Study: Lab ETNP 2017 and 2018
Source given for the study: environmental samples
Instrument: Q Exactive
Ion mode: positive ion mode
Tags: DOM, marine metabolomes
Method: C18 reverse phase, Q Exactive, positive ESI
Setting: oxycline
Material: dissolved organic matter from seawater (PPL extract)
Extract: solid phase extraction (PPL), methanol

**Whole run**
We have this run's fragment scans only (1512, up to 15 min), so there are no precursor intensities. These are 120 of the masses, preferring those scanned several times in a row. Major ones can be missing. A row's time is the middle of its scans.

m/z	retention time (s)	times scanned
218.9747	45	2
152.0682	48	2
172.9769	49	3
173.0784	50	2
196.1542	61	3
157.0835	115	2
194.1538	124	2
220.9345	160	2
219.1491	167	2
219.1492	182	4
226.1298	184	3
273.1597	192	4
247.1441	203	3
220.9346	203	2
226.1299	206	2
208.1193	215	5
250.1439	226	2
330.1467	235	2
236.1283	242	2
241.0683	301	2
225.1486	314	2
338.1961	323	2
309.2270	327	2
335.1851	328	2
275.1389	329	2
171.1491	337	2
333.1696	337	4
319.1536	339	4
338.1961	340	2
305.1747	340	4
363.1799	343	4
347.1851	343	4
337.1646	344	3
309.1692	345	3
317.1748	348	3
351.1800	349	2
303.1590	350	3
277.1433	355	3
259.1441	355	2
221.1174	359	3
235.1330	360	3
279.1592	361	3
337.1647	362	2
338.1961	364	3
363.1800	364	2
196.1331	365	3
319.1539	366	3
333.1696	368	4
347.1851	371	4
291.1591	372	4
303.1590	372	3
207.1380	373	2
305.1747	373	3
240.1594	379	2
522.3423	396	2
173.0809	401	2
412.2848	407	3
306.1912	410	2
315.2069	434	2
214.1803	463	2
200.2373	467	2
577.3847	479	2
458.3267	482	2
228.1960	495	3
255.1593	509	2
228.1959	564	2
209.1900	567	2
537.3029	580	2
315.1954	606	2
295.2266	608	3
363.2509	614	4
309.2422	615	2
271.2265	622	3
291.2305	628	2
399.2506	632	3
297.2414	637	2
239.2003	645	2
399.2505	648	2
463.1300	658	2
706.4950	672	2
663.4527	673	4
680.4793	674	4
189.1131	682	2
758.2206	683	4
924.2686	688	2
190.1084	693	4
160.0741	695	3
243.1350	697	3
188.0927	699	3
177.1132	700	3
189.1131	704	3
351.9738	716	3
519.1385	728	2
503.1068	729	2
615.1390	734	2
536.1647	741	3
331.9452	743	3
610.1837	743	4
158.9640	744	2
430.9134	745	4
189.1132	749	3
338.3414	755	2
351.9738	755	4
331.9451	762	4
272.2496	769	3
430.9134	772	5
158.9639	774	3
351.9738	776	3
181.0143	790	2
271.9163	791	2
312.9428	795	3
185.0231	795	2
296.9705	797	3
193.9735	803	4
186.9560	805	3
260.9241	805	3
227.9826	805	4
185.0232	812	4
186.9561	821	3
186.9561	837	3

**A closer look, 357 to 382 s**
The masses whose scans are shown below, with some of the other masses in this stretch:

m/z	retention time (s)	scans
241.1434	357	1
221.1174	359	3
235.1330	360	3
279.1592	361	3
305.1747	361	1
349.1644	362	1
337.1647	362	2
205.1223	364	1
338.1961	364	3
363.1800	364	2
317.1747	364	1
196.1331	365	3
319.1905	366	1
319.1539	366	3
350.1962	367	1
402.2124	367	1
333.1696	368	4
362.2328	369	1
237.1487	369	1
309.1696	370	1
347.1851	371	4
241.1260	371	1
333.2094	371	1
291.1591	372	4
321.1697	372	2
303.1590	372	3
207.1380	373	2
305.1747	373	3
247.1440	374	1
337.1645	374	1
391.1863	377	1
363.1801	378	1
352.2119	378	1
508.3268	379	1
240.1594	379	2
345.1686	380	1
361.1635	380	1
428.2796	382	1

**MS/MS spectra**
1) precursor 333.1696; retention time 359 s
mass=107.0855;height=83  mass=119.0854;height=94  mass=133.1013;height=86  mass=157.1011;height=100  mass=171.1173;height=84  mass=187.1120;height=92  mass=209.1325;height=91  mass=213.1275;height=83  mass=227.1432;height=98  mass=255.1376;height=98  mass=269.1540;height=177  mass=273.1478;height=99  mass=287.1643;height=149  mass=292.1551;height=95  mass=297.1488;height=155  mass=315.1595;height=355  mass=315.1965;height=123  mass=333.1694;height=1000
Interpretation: Ion formula C19H25O5+; adduct and structure open. Estimated probability 1.00.
Peak assignments:
- m/z 107.0855 C8H11+
- m/z 119.0854 C9H11+
- m/z 133.1013 C10H13+
- m/z 157.1011 C12H13+
- m/z 171.1173 C13H15+
- m/z 187.1120 C13H15O+
- m/z 209.1325 C16H17+
- m/z 213.1275 C15H17O+
- m/z 227.1432 C16H19O+
- m/z 255.1376 C17H19O2+ (loss of C2H6O3)
- m/z 269.1540 C18H21O2+ (loss of CH2O2 + H2O)
- m/z 273.1478 C17H21O3+ (loss of C2H4O2)
- m/z 287.1643 C18H23O3+ (loss of CH2O2)
- m/z 297.1488 C19H21O3+ (loss of 2 H2O)
- m/z 315.1595 C19H23O4+ (loss of H2O)
- m/z 333.1694 C19H25O5+ (precursor)

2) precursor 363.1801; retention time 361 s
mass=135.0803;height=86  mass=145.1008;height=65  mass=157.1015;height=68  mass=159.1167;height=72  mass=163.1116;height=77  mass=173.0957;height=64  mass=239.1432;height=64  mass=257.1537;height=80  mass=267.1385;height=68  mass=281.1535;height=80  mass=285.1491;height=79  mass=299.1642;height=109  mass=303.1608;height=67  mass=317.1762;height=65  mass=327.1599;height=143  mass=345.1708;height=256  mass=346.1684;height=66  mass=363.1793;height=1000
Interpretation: Ion C20H27O6+, likely [M+H]+ of C20H26O6; structure open. Estimated probability 0.91.
Peak assignments:
- m/z 135.0803 C9H11O+
- m/z 145.1008 C11H13+
- m/z 157.1015 C12H13+
- m/z 159.1167 C12H15+
- m/z 163.1116 C11H15O+
- m/z 173.0957 C12H13O+
- m/z 239.1432 C17H19O+
- m/z 257.1537 C17H21O2+
- m/z 267.1385 C18H19O2+
- m/z 281.1535 C19H21O2+
- m/z 285.1491 C18H21O3+ (loss of C2H6O3)
- m/z 299.1642 C19H23O3+ (loss of CH2O2 + H2O)
- m/z 317.1762 C19H25O4+ (loss of CH2O2)
- m/z 327.1599 C20H23O4+ (loss of 2 H2O)
- m/z 345.1708 C20H25O5+ (loss of H2O)
- m/z 363.1793 C20H27O6+ (precursor)

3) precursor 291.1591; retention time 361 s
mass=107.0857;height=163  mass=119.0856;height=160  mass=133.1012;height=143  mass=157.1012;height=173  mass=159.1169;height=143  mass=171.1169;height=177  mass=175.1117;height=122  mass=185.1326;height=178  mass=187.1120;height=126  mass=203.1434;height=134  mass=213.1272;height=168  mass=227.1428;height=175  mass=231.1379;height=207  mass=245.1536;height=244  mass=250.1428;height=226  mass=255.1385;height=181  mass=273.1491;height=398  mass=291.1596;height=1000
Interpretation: Ion formula C17H23O4+; adduct and structure open. Estimated probability 0.99.
Peak assignments:
- m/z 107.0857 C8H11+
- m/z 119.0856 C9H11+
- m/z 133.1012 C10H13+
- m/z 157.1012 C12H13+
- m/z 159.1169 C12H15+
- m/z 171.1169 C13H15+
- m/z 175.1117 C12H15O+
- m/z 185.1326 C14H17+
- m/z 187.1120 C13H15O+
- m/z 203.1434 C14H19O+ (loss of C3H4O3)
- m/z 213.1272 C15H17O+ (loss of C2H6O3)
- m/z 227.1428 C16H19O+ (loss of CH2O2 + H2O)
- m/z 231.1379 C15H19O2+ (loss of C2H4O2)
- m/z 245.1536 C16H21O2+ (loss of CH2O2)
- m/z 255.1385 C17H19O2+ (loss of 2 H2O)
- m/z 273.1491 C17H21O3+ (loss of H2O)
- m/z 291.1596 C17H23O4+ (precursor)

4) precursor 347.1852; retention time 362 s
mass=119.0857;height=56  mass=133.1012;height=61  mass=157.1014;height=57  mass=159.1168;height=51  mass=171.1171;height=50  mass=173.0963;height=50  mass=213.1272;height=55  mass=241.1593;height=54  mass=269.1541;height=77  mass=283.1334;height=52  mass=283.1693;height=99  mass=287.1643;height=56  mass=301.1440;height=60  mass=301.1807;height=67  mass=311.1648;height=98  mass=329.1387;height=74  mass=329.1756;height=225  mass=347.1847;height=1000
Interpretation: Ion formula C20H27O5+; adduct and structure open. Estimated probability 1.00.
Peak assignments:
- m/z 119.0857 C9H11+
- m/z 133.1012 C10H13+
- m/z 157.1014 C12H13+
- m/z 159.1168 C12H15+
- m/z 171.1171 C13H15+
- m/z 173.0963 C12H13O+
- m/z 213.1272 C15H17O+
- m/z 241.1593 C17H21O+
- m/z 269.1541 C18H21O2+ (loss of C2H6O3)
- m/z 283.1334 C18H19O3+
- m/z 283.1693 C19H23O2+ (loss of CH2O2 + H2O)
- m/z 287.1643 C18H23O3+ (loss of C2H4O2)
- m/z 301.1440 C18H21O4+ (loss of C2H6O)
- m/z 301.1807 C19H25O3+ (loss of CH2O2)
- m/z 311.1648 C20H23O3+ (loss of 2 H2O)
- m/z 329.1756 C20H25O4+ (loss of H2O)
- m/z 347.1847 C20H27O5+ (precursor)

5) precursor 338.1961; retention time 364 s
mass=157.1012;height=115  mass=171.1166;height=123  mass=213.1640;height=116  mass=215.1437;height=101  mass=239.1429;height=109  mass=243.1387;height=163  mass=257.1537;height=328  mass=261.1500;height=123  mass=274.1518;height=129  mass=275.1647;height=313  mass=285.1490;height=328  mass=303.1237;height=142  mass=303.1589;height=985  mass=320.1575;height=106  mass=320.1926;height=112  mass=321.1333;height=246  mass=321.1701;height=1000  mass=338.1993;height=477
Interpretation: Ion C18H28NO5+, likely [M+NH4]+ of C18H24O5; structure open. Estimated probability 0.99.
Peak assignments:
- m/z 157.1012 C12H13+
- m/z 171.1166 C13H15+
- m/z 213.1640 C16H21+
- m/z 215.1437 C15H19O+
- m/z 239.1429 C17H19O+
- m/z 243.1387 C16H19O2+
- m/z 257.1537 C17H21O2+
- m/z 275.1647 C17H23O3+ (loss of CH5NO2)
- m/z 285.1490 C18H21O3+ (loss of 2 H2O + NH3)
- m/z 303.1589 C18H23O4+ (loss of H2O + NH3)
- m/z 321.1701 C18H25O5+ (loss of NH3)
- m/z 338.1993 C18H28NO5+ (precursor)

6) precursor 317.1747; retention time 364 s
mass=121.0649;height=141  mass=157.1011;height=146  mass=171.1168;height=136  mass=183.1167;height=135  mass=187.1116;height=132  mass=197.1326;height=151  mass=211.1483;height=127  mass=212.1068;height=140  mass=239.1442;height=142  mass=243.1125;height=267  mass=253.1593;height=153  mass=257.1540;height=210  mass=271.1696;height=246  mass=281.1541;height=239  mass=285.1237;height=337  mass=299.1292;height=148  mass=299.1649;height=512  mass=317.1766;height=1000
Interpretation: Ion formula C19H25O4+; adduct and structure open. Estimated probability 1.00.
Peak assignments:
- m/z 121.0649 C8H9O+
- m/z 157.1011 C12H13+
- m/z 171.1168 C13H15+
- m/z 183.1167 C14H15+
- m/z 187.1116 C13H15O+
- m/z 197.1326 C15H17+
- m/z 211.1483 C16H19+
- m/z 239.1442 C17H19O+ (loss of C2H6O3)
- m/z 253.1593 C18H21O+ (loss of CH2O2 + H2O)
- m/z 257.1540 C17H21O2+ (loss of C2H4O2)
- m/z 271.1696 C18H23O2+ (loss of CH2O2)
- m/z 281.1541 C19H21O2+ (loss of 2 H2O)
- m/z 299.1649 C19H23O3+ (loss of H2O)
- m/z 317.1766 C19H25O4+ (precursor)

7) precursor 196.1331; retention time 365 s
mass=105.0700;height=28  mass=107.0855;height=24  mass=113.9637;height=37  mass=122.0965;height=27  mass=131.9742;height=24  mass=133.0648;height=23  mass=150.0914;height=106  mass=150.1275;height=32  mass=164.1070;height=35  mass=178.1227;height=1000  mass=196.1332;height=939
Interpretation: Ion formula C11H18NO2+; adduct and structure open. Estimated probability 1.00.
Peak assignments:
- m/z 150.0914 C9H12NO+ (loss of C2H6O)
- m/z 178.1227 C11H16NO+ (loss of H2O)
- m/z 196.1332 C11H18NO2+ (precursor)

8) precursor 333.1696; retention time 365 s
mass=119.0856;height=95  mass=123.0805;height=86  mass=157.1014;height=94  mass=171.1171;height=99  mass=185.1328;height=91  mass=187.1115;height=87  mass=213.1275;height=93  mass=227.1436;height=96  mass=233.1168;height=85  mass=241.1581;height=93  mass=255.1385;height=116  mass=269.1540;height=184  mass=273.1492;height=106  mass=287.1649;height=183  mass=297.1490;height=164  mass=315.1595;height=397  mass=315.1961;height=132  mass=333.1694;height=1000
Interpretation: Ion formula C19H25O5+; adduct and structure open. Estimated probability 1.00.
Peak assignments:
- m/z 119.0856 C9H11+
- m/z 123.0805 C8H11O+
- m/z 157.1014 C12H13+
- m/z 171.1171 C13H15+
- m/z 185.1328 C14H17+
- m/z 187.1115 C13H15O+
- m/z 213.1275 C15H17O+
- m/z 227.1436 C16H19O+
- m/z 233.1168 C14H17O3+
- m/z 241.1581 C17H21O+ (loss of C2H4O4)
- m/z 255.1385 C17H19O2+ (loss of C2H6O3)
- m/z 269.1540 C18H21O2+ (loss of CH2O2 + H2O)
- m/z 273.1492 C17H21O3+ (loss of C2H4O2)
- m/z 287.1649 C18H23O3+ (loss of CH2O2)
- m/z 297.1490 C19H21O3+ (loss of 2 H2O)
- m/z 315.1595 C19H23O4+ (loss of H2O)
- m/z 333.1694 C19H25O5+ (precursor)

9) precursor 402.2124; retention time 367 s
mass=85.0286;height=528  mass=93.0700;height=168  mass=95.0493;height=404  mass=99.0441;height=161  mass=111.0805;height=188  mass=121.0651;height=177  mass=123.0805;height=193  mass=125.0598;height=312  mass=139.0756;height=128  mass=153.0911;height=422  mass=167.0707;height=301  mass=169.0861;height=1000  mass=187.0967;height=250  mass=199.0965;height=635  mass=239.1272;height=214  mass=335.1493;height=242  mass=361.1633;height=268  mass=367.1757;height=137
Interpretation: Ion C19H32NO8+, likely [M+NH4]+ of C19H28O8; structure open. Estimated probability 0.92.
Peak assignments:
- m/z 85.0286 C4H5O2+
- m/z 93.0700 C7H9+
- m/z 95.0493 C6H7O+
- m/z 99.0441 C5H7O2+
- m/z 111.0805 C7H11O+
- m/z 121.0651 C8H9O+
- m/z 123.0805 C8H11O+
- m/z 125.0598 C7H9O2+
- m/z 139.0756 C8H11O2+
- m/z 153.0911 C9H13O2+
- m/z 167.0707 C9H11O3+
- m/z 169.0861 C9H13O3+
- m/z 187.0967 C9H15O4+
- m/z 199.0965 C10H15O4+
- m/z 239.1272 C13H19O4+
- m/z 335.1493 C18H23O6+
- m/z 367.1757 C19H27O7+ (loss of H2O + NH3)

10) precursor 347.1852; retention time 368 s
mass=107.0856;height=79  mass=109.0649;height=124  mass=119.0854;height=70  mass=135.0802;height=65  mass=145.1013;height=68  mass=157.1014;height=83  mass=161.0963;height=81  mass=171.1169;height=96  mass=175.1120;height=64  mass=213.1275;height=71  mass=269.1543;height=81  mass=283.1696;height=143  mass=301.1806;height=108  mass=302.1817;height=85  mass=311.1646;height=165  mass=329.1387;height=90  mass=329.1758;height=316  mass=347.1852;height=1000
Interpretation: Ion formula C20H27O5+; adduct and structure open. Estimated probability 1.00.
Peak assignments:
- m/z 107.0856 C8H11+
- m/z 109.0649 C7H9O+
- m/z 119.0854 C9H11+
- m/z 135.0802 C9H11O+
- m/z 145.1013 C11H13+
- m/z 157.1014 C12H13+
- m/z 161.0963 C11H13O+
- m/z 171.1169 C13H15+
- m/z 175.1120 C12H15O+
- m/z 213.1275 C15H17O+
- m/z 269.1543 C18H21O2+ (loss of C2H6O3)
- m/z 283.1696 C19H23O2+ (loss of CH2O2 + H2O)
- m/z 301.1806 C19H25O3+ (loss of CH2O2)
- m/z 311.1646 C20H23O3+ (loss of 2 H2O)
- m/z 329.1758 C20H25O4+ (loss of H2O)
- m/z 347.1852 C20H27O5+ (precursor)

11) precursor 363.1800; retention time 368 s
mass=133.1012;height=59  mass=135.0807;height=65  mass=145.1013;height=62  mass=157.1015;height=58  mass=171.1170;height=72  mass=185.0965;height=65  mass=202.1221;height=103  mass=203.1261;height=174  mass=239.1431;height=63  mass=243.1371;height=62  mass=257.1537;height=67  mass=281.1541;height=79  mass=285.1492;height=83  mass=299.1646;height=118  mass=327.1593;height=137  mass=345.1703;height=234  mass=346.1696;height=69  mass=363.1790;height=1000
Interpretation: Ion C20H27O6+, likely [M+H]+ of C20H26O6; structure open. Estimated probability 0.92.
Peak assignments:
- m/z 133.1012 C10H13+
- m/z 135.0807 C9H11O+
- m/z 145.1013 C11H13+
- m/z 157.1015 C12H13+
- m/z 171.1170 C13H15+
- m/z 185.0965 C13H13O+
- m/z 239.1431 C17H19O+
- m/z 243.1371 C16H19O2+
- m/z 257.1537 C17H21O2+
- m/z 281.1541 C19H21O2+
- m/z 285.1492 C18H21O3+ (loss of C2H6O3)
- m/z 299.1646 C19H23O3+ (loss of CH2O2 + H2O)
- m/z 327.1593 C20H23O4+ (loss of 2 H2O)
- m/z 345.1703 C20H25O5+ (loss of H2O)
- m/z 363.1790 C20H27O6+ (precursor)

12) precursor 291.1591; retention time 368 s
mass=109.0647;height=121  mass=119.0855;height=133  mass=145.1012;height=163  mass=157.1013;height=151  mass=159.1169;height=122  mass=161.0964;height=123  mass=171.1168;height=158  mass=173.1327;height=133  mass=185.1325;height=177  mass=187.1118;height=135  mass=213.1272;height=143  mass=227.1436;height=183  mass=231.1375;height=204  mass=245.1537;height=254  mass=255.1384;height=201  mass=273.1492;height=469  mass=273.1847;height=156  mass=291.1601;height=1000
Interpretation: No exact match. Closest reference: Burrodin, C=C1C(=O)OC2CC(C)C3C(O)CC(=O)C3(C)CC12 ([M+H]+ 265.1434), shifted by +26.0157 (+C2H2). Formula C17H22O4, [M+H]+. Treat the relationship as a lead only.
Peak assignments:
- m/z 109.0647 C7H9O+
- m/z 119.0855 C9H11+
- m/z 145.1012 C11H13+
- m/z 157.1013 C12H13+
- m/z 159.1169 C12H15+
- m/z 161.0964 C11H13O+
- m/z 171.1168 C13H15+
- m/z 173.1327 C13H17+
- m/z 185.1325 C14H17+
- m/z 187.1118 C13H15O+
- m/z 213.1272 C15H17O+ (loss of C2H6O3)
- m/z 227.1436 C16H19O+ (loss of CH2O2 + H2O)
- m/z 231.1375 C15H19O2+ (loss of C2H4O2)
- m/z 245.1537 C16H21O2+ (loss of CH2O2)
- m/z 255.1384 C17H19O2+ (loss of 2 H2O)
- m/z 273.1492 C17H21O3+ (loss of H2O)
- m/z 291.1601 C17H23O4+ (precursor)

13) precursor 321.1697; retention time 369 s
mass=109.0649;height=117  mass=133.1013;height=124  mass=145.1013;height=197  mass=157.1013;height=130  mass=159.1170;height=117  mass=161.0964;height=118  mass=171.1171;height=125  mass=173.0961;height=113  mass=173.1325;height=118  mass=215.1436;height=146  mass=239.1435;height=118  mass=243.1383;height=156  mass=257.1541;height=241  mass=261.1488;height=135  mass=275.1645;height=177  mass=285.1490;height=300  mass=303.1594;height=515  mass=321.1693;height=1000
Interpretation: Ion C18H25O5+, likely [M+H]+ of C18H24O5; structure open. Estimated probability 0.89.
Peak assignments:
- m/z 109.0649 C7H9O+
- m/z 133.1013 C10H13+
- m/z 145.1013 C11H13+
- m/z 157.1013 C12H13+
- m/z 159.1170 C12H15+
- m/z 161.0964 C11H13O+
- m/z 171.1171 C13H15+
- m/z 173.0961 C12H13O+
- m/z 173.1325 C13H17+
- m/z 215.1436 C15H19O+
- m/z 239.1435 C17H19O+
- m/z 243.1383 C16H19O2+ (loss of C2H6O3)
- m/z 257.1541 C17H21O2+ (loss of CH2O2 + H2O)
- m/z 261.1488 C16H21O3+ (loss of C2H4O2)
- m/z 275.1645 C17H23O3+ (loss of CH2O2)
- m/z 285.1490 C18H21O3+ (loss of 2 H2O)
- m/z 303.1594 C18H23O4+ (loss of H2O)
- m/z 321.1693 C18H25O5+ (precursor)

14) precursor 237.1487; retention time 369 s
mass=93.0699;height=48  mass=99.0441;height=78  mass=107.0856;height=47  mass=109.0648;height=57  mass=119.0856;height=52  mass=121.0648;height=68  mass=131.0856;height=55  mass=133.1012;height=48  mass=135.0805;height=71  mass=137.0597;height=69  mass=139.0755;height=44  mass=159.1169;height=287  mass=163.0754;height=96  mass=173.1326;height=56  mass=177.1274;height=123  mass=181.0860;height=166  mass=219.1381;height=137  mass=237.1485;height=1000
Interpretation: Ion C14H21O3+, likely [M+H]+ of C14H20O3; structure open. Estimated probability 0.90.
Peak assignments:
- m/z 93.0699 C7H9+
- m/z 99.0441 C5H7O2+
- m/z 107.0856 C8H11+
- m/z 109.0648 C7H9O+
- m/z 119.0856 C9H11+
- m/z 121.0648 C8H9O+
- m/z 131.0856 C10H11+
- m/z 133.1012 C10H13+
- m/z 135.0805 C9H11O+
- m/z 137.0597 C8H9O2+
- m/z 139.0755 C8H11O2+ (loss of C6H10O)
- m/z 159.1169 C12H15+ (loss of C2H6O3)
- m/z 163.0754 C10H11O2+ (loss of C4H10O)
- m/z 173.1326 C13H17+ (loss of CH2O2 + H2O)
- m/z 177.1274 C12H17O+ (loss of C2H4O2)
- m/z 181.0860 C10H13O3+ (loss of C4H8)
- m/z 219.1381 C14H19O2+ (loss of H2O)
- m/z 237.1485 C14H21O3+ (precursor)

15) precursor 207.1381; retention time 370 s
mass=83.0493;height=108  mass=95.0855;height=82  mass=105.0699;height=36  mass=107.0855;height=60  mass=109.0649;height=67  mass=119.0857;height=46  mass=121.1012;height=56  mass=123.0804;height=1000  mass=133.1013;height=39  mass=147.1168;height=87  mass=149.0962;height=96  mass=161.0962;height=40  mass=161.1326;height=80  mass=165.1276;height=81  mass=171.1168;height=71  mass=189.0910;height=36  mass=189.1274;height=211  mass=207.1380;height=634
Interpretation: Ion formula C13H19O2+; adduct and structure open. Estimated probability 1.00.
Peak assignments:
- m/z 83.0493 C5H7O+
- m/z 95.0855 C7H11+
- m/z 107.0855 C8H11+
- m/z 109.0649 C7H9O+ (loss of C6H10O)
- m/z 119.0857 C9H11+ (loss of C4H8O2)
- m/z 121.1012 C9H13+ (loss of C4H6O2)
- m/z 123.0804 C8H11O+ (loss of C5H8O)
- m/z 147.1168 C11H15+ (loss of C2H4O2)
- m/z 149.0962 C10H13O+ (loss of C3H6O)
- m/z 161.1326 C12H17+ (loss of CH2O2)
- m/z 165.1276 C11H17O+ (loss of C2H2O)
- m/z 171.1168 C13H15+ (loss of 2 H2O)
- m/z 189.1274 C13H17O+ (loss of H2O)
- m/z 207.1380 C13H19O2+ (precursor)

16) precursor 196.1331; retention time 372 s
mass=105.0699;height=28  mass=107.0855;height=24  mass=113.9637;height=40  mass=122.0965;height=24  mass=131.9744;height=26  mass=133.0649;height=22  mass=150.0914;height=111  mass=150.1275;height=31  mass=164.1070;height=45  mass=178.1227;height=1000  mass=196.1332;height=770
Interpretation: Ion formula C11H18NO2+; adduct and structure open. Estimated probability 1.00.
Peak assignments:
- m/z 150.0914 C9H12NO+ (loss of C2H6O)
- m/z 164.1070 C10H14NO+ (loss of CH4O)
- m/z 178.1227 C11H16NO+ (loss of H2O)
- m/z 196.1332 C11H18NO2+ (precursor)

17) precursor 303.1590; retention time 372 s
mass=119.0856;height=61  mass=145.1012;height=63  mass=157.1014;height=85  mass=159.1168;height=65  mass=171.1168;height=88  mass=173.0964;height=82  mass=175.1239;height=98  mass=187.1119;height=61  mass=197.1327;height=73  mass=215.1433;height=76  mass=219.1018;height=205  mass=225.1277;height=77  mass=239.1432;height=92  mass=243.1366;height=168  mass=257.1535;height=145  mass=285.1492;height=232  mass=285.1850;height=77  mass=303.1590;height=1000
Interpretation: Ion formula C18H23O4+; adduct and structure open. Estimated probability 1.00.
Peak assignments:
- m/z 119.0856 C9H11+
- m/z 145.1012 C11H13+
- m/z 157.1014 C12H13+
- m/z 159.1168 C12H15+
- m/z 171.1168 C13H15+
- m/z 173.0964 C12H13O+
- m/z 187.1119 C13H15O+
- m/z 197.1327 C15H17+
- m/z 215.1433 C15H19O+ (loss of C3H4O3)
- m/z 219.1018 C13H15O3+ (loss of C5H8O)
- m/z 225.1277 C16H17O+ (loss of C2H6O3)
- m/z 239.1432 C17H19O+ (loss of CH2O2 + H2O)
- m/z 257.1535 C17H21O2+ (loss of CH2O2)
- m/z 285.1492 C18H21O3+ (loss of H2O)
- m/z 303.1590 C18H23O4+ (precursor)

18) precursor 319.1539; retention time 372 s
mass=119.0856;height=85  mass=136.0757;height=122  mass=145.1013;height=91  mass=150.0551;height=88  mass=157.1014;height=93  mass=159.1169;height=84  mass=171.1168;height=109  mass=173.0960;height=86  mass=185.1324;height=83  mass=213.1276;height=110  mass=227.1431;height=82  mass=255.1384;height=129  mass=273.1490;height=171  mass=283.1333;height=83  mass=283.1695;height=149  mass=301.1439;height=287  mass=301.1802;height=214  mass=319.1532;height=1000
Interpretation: Ion formula C18H23O5+; adduct and structure open. Estimated probability 1.00.
Peak assignments:
- m/z 119.0856 C9H11+
- m/z 145.1013 C11H13+
- m/z 157.1014 C12H13+
- m/z 159.1169 C12H15+
- m/z 171.1168 C13H15+
- m/z 173.0960 C12H13O+
- m/z 185.1324 C14H17+
- m/z 213.1276 C15H17O+
- m/z 227.1431 C16H19O+ (loss of C2H4O4)
- m/z 255.1384 C17H19O2+ (loss of CH2O2 + H2O)
- m/z 273.1490 C17H21O3+ (loss of CH2O2)
- m/z 283.1333 C18H19O3+ (loss of 2 H2O)
- m/z 301.1439 C18H21O4+ (loss of H2O)
- m/z 319.1532 C18H23O5+ (precursor)

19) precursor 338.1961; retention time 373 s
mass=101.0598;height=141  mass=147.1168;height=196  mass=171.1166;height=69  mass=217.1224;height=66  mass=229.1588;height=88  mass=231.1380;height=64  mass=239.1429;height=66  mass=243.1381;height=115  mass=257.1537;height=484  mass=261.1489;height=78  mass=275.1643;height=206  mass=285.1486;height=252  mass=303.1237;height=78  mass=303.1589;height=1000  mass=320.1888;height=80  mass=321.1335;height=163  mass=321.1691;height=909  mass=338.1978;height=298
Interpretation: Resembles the [M+NH4]+ spectrum of Ambrosic acid (C=C(C(=O)O)C1CC2(C)C(=O)CCC23OC1CC3C, m/z 282.1700); the precursor differs by +C3H4O. Formula C18H24O5, [M+NH4]+. The link is tentative.
Peak assignments:
- m/z 147.1168 C11H15+
- m/z 217.1224 C14H17O2+
- m/z 229.1588 C16H21O+
- m/z 231.1380 C15H19O2+
- m/z 239.1429 C17H19O+
- m/z 243.1381 C16H19O2+
- m/z 257.1537 C17H21O2+
- m/z 275.1643 C17H23O3+ (loss of CH5NO2)
- m/z 285.1486 C18H21O3+ (loss of 2 H2O + NH3)
- m/z 303.1589 C18H23O4+ (loss of H2O + NH3)
- m/z 321.1691 C18H25O5+ (loss of NH3)
- m/z 338.1978 C18H28NO5+ (precursor)

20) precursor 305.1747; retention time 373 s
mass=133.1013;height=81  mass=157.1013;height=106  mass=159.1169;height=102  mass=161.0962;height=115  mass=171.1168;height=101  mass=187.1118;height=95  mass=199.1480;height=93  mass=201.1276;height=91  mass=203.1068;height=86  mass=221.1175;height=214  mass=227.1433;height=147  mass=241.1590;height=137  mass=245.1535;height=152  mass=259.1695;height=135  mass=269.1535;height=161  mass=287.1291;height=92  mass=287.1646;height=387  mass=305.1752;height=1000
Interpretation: Ion formula C18H25O4+; adduct and structure open. Estimated probability 1.00.
Peak assignments:
- m/z 133.1013 C10H13+
- m/z 157.1013 C12H13+
- m/z 159.1169 C12H15+
- m/z 161.0962 C11H13O+
- m/z 171.1168 C13H15+
- m/z 187.1118 C13H15O+
- m/z 199.1480 C15H19+
- m/z 201.1276 C14H17O+
- m/z 203.1068 C13H15O2+
- m/z 221.1175 C13H17O3+ (loss of C5H8O)
- m/z 227.1433 C16H19O+ (loss of C2H6O3)
- m/z 241.1590 C17H21O+ (loss of CH2O2 + H2O)
- m/z 245.1535 C16H21O2+ (loss of C2H4O2)
- m/z 259.1695 C17H23O2+ (loss of CH2O2)
- m/z 269.1535 C18H21O2+ (loss of 2 H2O)
- m/z 287.1646 C18H23O3+ (loss of H2O)
- m/z 305.1752 C18H25O4+ (precursor)

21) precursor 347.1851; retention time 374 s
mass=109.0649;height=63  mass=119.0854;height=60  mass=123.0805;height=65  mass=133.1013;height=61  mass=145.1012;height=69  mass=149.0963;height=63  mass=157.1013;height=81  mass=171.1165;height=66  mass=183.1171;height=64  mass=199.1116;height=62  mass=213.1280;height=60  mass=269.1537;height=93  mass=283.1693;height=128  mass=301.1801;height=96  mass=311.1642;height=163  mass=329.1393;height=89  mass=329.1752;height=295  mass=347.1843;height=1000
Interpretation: Ion formula C20H27O5+; adduct and structure open. Estimated probability 1.00.
Peak assignments:
- m/z 109.0649 C7H9O+
- m/z 119.0854 C9H11+
- m/z 123.0805 C8H11O+
- m/z 133.1013 C10H13+
- m/z 145.1012 C11H13+
- m/z 149.0963 C10H13O+
- m/z 157.1013 C12H13+
- m/z 171.1165 C13H15+
- m/z 183.1171 C14H15+
- m/z 199.1116 C14H15O+
- m/z 213.1280 C15H17O+
- m/z 269.1537 C18H21O2+ (loss of C2H6O3)
- m/z 283.1693 C19H23O2+ (loss of CH2O2 + H2O)
- m/z 301.1801 C19H25O3+ (loss of CH2O2)
- m/z 311.1642 C20H23O3+ (loss of 2 H2O)
- m/z 329.1752 C20H25O4+ (loss of H2O)
- m/z 347.1843 C20H27O5+ (precursor)

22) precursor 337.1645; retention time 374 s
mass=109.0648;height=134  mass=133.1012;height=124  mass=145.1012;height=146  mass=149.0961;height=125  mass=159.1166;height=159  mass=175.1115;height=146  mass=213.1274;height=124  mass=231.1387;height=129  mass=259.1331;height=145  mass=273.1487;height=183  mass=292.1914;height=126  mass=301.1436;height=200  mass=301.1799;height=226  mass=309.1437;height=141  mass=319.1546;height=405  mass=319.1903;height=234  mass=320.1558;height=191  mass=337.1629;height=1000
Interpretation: Ion C18H25O6+, likely [M+H]+ of C18H24O6; structure open. Estimated probability 0.96.
Peak assignments:
- m/z 109.0648 C7H9O+
- m/z 133.1012 C10H13+
- m/z 145.1012 C11H13+
- m/z 149.0961 C10H13O+
- m/z 159.1166 C12H15+
- m/z 175.1115 C12H15O+
- m/z 213.1274 C15H17O+
- m/z 231.1387 C15H19O2+
- m/z 259.1331 C16H19O3+ (loss of C2H6O3)
- m/z 273.1487 C17H21O3+ (loss of CH2O2 + H2O)
- m/z 301.1436 C18H21O4+ (loss of 2 H2O)
- m/z 319.1546 C18H23O5+ (loss of H2O)
- m/z 337.1629 C18H25O6+ (precursor)

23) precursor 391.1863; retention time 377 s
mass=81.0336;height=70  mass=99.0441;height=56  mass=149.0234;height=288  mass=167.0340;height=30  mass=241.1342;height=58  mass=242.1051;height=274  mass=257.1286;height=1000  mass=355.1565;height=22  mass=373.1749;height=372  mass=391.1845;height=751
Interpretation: Ion C20H27N2O6+, likely [M+H]+ of C20H26N2O6; structure open. Estimated probability 0.77.
Peak assignments:
- m/z 81.0336 C5H5O+
- m/z 99.0441 C5H7O2+
- m/z 149.0234 C8H5O3+
- m/z 241.1342 C15H17N2O+
- m/z 242.1051 C14H14N2O2+•
- m/z 257.1286 C15H17N2O2+
- m/z 373.1749 C20H25N2O5+ (loss of H2O)
- m/z 391.1845 C20H27N2O6+ (precursor)

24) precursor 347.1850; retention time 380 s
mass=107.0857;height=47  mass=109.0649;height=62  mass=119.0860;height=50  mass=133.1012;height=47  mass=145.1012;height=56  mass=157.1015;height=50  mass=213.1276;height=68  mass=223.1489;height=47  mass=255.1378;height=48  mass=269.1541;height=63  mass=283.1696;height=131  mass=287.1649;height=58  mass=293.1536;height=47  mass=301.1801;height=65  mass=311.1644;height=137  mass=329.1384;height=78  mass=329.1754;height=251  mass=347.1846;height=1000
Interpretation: Ion formula C20H27O5+; adduct and structure open. Estimated probability 1.00.
Peak assignments:
- m/z 107.0857 C8H11+
- m/z 109.0649 C7H9O+
- m/z 119.0860 C9H11+
- m/z 133.1012 C10H13+
- m/z 145.1012 C11H13+
- m/z 157.1015 C12H13+
- m/z 213.1276 C15H17O+
- m/z 223.1489 C17H19+
- m/z 255.1378 C17H19O2+ (loss of C3H8O3)
- m/z 269.1541 C18H21O2+ (loss of C2H6O3)
- m/z 283.1696 C19H23O2+ (loss of CH2O2 + H2O)
- m/z 287.1649 C18H23O3+ (loss of C2H4O2)
- m/z 293.1536 C20H21O2+ (loss of 3 H2O)
- m/z 301.1801 C19H25O3+ (loss of CH2O2)
- m/z 311.1644 C20H23O3+ (loss of 2 H2O)
- m/z 329.1754 C20H25O4+ (loss of H2O)
- m/z 347.1846 C20H27O5+ (precursor)

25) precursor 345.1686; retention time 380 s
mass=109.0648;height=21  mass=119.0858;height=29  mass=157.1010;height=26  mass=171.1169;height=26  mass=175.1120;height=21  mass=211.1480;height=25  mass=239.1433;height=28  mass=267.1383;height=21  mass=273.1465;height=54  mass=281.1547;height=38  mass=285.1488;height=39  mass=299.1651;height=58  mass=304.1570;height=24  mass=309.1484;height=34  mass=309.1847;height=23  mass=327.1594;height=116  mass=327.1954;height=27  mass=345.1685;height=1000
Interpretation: Ion formula C20H25O5+; adduct and structure open. Estimated probability 1.00.
Peak assignments:
- m/z 109.0648 C7H9O+
- m/z 119.0858 C9H11+
- m/z 157.1010 C12H13+
- m/z 171.1169 C13H15+
- m/z 175.1120 C12H15O+
- m/z 211.1480 C16H19+
- m/z 239.1433 C17H19O+
- m/z 267.1383 C18H19O2+ (loss of C2H6O3)
- m/z 281.1547 C19H21O2+ (loss of CH2O2 + H2O)
- m/z 285.1488 C18H21O3+ (loss of C2H4O2)
- m/z 299.1651 C19H23O3+ (loss of CH2O2)
- m/z 309.1484 C20H21O3+ (loss of 2 H2O)
- m/z 327.1594 C20H23O4+ (loss of H2O)
- m/z 345.1685 C20H25O5+ (precursor)

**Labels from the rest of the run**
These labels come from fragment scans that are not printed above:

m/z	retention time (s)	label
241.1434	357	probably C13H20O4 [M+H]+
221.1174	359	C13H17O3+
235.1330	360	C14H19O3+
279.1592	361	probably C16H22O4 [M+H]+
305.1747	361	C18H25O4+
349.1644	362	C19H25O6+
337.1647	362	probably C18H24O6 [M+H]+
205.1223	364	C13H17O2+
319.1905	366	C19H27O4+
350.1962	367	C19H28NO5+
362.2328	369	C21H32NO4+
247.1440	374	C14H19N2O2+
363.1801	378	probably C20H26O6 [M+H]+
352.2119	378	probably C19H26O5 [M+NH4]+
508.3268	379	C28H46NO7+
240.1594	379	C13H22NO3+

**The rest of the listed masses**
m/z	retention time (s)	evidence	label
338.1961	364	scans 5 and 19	probably C18H24O5 [M+NH4]+
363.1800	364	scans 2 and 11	probably C20H26O6 [M+H]+
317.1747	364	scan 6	C19H25O4+
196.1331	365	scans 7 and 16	C11H18NO2+
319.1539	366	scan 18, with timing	probably [M+H-H2O]+ of the molecule that gives 337.1647 (C18H24O6)
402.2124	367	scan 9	probably C19H28O8 [M+NH4]+
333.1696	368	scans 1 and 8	C19H25O5+
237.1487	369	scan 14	probably C14H20O3 [M+H]+
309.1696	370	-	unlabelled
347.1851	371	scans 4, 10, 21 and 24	C20H27O5+
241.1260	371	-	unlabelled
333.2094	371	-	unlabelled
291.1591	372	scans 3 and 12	probably C17H22O4 [M+H]+
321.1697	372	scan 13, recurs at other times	probably C18H24O5 [M+H]+ (perhaps background, or a peak's tail)
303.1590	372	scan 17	C18H23O4+
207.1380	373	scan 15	C13H19O2+
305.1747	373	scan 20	C18H25O4+
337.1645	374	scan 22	probably C18H24O6 [M+H]+
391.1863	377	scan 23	probably C20H26N2O6 [M+H]+
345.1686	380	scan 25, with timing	probably [M+H-H2O]+ of the molecule that gives 363.1801 (C20H26O6)
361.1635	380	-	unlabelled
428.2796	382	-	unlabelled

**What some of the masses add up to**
- At 362 s, 2 masses probably come from one molecule, C18H24O6: 337.1647 [M+H]+ and 319.1539 [M+H-H2O]+.
- At 378 s, 2 masses probably come from one molecule, C20H26O6: 363.1801 [M+H]+ and 345.1686 [M+H-H2O]+.